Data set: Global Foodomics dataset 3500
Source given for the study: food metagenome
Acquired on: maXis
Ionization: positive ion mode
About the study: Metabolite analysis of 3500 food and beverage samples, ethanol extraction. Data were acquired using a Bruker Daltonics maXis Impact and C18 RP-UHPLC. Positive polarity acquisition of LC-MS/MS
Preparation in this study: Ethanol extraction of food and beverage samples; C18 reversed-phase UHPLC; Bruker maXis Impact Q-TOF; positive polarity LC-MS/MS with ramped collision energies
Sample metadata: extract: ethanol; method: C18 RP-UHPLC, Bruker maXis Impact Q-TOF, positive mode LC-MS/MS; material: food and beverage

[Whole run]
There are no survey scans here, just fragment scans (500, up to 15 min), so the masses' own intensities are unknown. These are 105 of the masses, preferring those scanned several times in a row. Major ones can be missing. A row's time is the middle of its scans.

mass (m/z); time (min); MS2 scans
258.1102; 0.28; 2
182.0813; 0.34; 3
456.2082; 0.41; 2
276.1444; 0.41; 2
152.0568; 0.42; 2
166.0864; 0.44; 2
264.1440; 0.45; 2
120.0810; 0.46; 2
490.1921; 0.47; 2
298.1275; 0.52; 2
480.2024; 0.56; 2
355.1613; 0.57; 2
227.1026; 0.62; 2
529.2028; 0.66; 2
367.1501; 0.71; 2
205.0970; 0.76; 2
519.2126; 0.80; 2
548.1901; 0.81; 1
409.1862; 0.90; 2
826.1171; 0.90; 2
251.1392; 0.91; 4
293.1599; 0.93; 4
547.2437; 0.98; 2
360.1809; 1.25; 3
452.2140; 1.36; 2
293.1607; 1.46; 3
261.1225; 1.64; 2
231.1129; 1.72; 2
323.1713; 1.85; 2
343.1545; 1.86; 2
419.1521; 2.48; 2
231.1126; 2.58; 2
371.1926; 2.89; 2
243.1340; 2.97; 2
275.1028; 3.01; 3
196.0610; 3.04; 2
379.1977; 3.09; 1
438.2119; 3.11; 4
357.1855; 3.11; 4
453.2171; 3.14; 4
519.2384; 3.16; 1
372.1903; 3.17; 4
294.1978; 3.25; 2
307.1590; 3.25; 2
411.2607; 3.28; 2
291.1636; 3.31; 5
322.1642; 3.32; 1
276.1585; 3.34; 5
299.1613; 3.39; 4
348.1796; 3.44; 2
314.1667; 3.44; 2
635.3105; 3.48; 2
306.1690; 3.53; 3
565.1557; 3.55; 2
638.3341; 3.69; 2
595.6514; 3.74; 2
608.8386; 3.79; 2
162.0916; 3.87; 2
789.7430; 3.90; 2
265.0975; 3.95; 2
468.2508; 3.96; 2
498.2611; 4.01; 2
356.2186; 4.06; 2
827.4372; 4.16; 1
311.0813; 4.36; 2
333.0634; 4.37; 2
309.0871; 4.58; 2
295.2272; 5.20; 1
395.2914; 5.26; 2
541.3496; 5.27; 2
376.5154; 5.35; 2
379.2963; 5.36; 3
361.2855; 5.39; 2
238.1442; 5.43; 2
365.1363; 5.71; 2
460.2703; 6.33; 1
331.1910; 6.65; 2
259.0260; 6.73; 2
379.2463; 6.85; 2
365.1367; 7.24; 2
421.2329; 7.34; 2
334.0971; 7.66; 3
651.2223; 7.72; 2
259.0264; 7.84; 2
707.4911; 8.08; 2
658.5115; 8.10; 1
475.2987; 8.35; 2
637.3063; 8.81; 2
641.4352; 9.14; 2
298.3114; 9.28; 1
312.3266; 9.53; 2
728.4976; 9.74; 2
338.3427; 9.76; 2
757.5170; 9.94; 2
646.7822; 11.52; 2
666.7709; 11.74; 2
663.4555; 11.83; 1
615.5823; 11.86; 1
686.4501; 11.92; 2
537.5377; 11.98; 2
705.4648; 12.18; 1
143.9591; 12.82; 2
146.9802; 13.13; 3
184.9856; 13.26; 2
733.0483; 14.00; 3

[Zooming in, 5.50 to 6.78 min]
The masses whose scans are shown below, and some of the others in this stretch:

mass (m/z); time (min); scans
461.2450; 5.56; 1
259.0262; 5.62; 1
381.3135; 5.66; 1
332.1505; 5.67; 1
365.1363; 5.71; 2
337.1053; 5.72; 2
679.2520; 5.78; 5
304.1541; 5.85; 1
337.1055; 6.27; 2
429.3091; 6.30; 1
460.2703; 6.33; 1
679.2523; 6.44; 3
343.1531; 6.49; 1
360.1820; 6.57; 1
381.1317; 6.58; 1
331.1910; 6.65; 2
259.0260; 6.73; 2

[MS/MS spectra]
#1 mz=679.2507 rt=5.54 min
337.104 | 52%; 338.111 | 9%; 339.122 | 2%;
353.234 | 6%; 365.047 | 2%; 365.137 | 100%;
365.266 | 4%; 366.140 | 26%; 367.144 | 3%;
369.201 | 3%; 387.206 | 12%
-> Candidate ion formulas, none certain: C35H39N2O12+ 0.11.

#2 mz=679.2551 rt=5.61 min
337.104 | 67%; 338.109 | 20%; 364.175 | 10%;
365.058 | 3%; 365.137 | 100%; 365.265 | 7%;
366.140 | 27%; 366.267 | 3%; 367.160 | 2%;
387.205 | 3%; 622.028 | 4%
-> Candidate ion formulas, none certain: C28H43N2O17+ 0.18.

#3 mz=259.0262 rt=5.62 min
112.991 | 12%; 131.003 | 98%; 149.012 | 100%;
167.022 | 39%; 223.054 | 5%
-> Likely metal adduct ion. Confidence 0.82.

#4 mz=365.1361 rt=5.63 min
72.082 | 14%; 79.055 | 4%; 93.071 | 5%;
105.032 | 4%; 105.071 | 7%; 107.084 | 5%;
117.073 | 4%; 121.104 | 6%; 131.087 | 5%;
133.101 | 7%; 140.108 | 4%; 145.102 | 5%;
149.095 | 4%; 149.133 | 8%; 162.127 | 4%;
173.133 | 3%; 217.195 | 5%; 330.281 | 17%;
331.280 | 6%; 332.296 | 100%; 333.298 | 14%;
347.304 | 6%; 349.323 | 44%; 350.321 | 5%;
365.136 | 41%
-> By mass alone: 149.133 C11H17+, 133.101 C10H13+.

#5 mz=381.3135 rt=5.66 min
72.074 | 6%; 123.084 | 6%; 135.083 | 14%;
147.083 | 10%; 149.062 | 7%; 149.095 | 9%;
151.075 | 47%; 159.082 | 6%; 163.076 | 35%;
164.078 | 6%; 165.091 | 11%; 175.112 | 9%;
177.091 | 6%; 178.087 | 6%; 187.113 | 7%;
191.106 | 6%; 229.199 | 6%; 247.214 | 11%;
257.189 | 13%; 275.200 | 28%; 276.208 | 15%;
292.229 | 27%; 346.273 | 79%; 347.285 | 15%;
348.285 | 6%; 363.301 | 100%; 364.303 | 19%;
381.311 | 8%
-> Tentative composition C22H41N2O3+. Confidence 0.55.

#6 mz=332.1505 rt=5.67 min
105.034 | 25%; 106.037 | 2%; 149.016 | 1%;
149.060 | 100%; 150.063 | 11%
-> Likely Diethylene glycol dibenzoate, O=C(OCCOCCOC(=O)c1ccccc1)c1ccccc1 or a close isomer (C18H18O5, [M+NH4]+). Confidence 0.89. Likely class: Benzene and substituted derivatives.
Structure candidates for C18H18O5 [M+NH4]+, most likely first: Diethylene glycol dibenzoate, O=C(OCCOCCOC(=O)c1ccccc1)c1ccccc1: 0.49; not listed: 0.51

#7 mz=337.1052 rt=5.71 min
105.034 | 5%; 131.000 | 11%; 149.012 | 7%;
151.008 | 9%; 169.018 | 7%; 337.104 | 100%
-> Composition C18H18NaO5+; not identified further. This ion alone may not settle the call.

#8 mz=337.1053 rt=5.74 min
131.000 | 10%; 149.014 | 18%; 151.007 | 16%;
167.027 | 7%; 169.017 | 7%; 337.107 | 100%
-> Composition C18H18NaO5+; not identified further. This ion alone may not settle the call.

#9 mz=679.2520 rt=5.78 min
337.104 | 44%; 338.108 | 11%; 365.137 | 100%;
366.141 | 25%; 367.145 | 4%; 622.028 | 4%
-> Candidate ion formulas, none certain: C33H44O13P+ 0.19; C38H40NaO10+ 0.14.

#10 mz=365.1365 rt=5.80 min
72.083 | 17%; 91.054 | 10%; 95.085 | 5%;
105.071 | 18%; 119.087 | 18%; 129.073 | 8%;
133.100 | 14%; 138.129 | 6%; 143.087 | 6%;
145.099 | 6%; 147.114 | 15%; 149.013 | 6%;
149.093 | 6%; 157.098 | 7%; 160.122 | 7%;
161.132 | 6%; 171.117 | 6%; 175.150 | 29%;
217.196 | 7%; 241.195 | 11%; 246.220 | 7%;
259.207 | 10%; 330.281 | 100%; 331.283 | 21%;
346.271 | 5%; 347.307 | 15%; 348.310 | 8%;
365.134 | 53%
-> By mass alone: 171.117 C13H15+, 161.132 C12H17+, 95.085 C7H11+, 91.054 C7H7+.

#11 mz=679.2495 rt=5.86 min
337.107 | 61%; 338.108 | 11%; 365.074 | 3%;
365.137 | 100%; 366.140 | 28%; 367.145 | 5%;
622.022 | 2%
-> Candidate ion formulas, none certain: C27H43N4O14S+ 0.49; C28H44N2O15P+ 0.49.

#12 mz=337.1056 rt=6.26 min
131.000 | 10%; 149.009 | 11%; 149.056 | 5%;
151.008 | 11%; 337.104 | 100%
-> Tentative composition C18H18NaO5+. This ion alone may not settle the call.

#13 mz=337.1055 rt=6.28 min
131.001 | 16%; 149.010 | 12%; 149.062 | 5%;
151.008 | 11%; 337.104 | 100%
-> Tentative composition C18H18NaO5+. This ion alone may not settle the call.

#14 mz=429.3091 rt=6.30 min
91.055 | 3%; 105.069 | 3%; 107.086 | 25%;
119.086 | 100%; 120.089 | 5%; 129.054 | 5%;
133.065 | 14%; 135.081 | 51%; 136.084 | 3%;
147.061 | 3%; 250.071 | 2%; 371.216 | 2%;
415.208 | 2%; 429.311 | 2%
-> By mass alone: 135.081 C9H11O+, 119.086 C9H11+, 107.086 C8H11+. Candidate ion formulas, none certain: C26H41N2O3+ 0.19.

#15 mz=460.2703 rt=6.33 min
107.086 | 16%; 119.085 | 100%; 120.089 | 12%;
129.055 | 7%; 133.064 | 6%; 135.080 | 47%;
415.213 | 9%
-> By mass alone: 119.085 C9H11+, 107.086 C8H11+. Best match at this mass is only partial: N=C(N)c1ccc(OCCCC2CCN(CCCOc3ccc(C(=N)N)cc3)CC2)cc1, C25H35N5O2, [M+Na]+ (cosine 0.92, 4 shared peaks).

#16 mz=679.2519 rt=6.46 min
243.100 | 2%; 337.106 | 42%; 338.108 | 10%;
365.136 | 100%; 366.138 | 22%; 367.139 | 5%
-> Candidate ion formulas, none certain: C33H44O13P+ 0.30; C38H40NaO10+ 0.15.

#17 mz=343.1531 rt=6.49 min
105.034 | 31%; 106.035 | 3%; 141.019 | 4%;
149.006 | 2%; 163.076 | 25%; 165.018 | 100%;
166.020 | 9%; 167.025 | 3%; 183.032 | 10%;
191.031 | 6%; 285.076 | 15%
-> C20H23O5+; most likely C20H22O5 as [M+H]+. No structure assigned. Confidence 0.84.
Structure candidates for C20H22O5 [M+H]+, most likely first: CC(C)CCc1c(O)cc(O)c2c1OC(c1ccc(O)cc1)CC2=O: 0.06; CC(C)CCc1c(O)cc2c(c1O)C(=O)CC(c1ccc(O)cc1)O2: 0.05; not listed: 0.89

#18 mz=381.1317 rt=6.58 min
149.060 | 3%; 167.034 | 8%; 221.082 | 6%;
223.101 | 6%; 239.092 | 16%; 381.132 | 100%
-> Tentatively Triethylene glycol dibenzoate, O=C(OCCOCCOCCOC(=O)c1ccccc1)c1ccccc1 (C20H22O6, [M+Na]+). Confidence 0.69. Likely class: Benzene and substituted derivatives.
Structure candidates for C20H22O6 [M+Na]+, most likely first: Triethylene glycol dibenzoate, O=C(OCCOCCOCCOC(=O)c1ccccc1)c1ccccc1: 0.69; not listed: 0.31

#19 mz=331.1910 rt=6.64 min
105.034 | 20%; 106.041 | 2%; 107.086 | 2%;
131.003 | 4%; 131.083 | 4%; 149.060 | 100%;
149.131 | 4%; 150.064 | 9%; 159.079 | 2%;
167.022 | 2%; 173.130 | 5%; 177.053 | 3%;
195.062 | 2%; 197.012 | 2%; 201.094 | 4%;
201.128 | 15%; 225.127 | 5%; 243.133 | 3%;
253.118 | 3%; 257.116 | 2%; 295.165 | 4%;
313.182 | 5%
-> Composition C20H27O4+; not identified further. A better scan would help confirm this. Confidence 0.97.

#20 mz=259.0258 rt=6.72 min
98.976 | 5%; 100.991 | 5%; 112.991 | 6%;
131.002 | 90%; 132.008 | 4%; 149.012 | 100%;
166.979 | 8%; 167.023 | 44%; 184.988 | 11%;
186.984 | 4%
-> Likely metal adduct ion. Confidence 0.82.

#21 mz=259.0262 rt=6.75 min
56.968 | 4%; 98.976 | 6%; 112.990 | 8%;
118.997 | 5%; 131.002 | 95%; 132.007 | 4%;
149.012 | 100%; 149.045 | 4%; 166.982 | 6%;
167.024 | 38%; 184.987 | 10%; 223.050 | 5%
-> Likely metal adduct ion. Confidence 0.82.

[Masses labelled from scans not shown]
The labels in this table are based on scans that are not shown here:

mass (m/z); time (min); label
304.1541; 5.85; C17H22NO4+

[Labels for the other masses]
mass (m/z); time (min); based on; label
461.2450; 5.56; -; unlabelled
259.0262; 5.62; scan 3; probably a metal adduct ion
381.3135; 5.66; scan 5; tentatively C22H41N2O3+
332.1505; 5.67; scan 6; likely Diethylene glycol dibenzoate or an isomer, C18H18O5 [M+NH4]+, usually a lab contaminant
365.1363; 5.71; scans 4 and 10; unlabelled
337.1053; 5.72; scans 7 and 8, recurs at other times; probably C18H18NaO5+ (perhaps background, or a peak's tail)
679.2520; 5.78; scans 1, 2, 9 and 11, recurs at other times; unlabelled (perhaps background, or a peak's tail)
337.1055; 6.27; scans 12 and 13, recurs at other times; tentatively C18H18NaO5+ (perhaps background, or a peak's tail)
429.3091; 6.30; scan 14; unlabelled
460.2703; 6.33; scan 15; unlabelled
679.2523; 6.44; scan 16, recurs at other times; unlabelled (perhaps background, or a peak's tail)
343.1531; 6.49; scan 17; probably C20H22O5 [M+H]+
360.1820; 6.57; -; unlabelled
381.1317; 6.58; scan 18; tentatively Triethylene glycol dibenzoate, C20H22O6 [M+Na]+, usually a lab contaminant
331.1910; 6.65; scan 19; probably C20H27O4+
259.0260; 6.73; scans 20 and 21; probably a metal adduct ion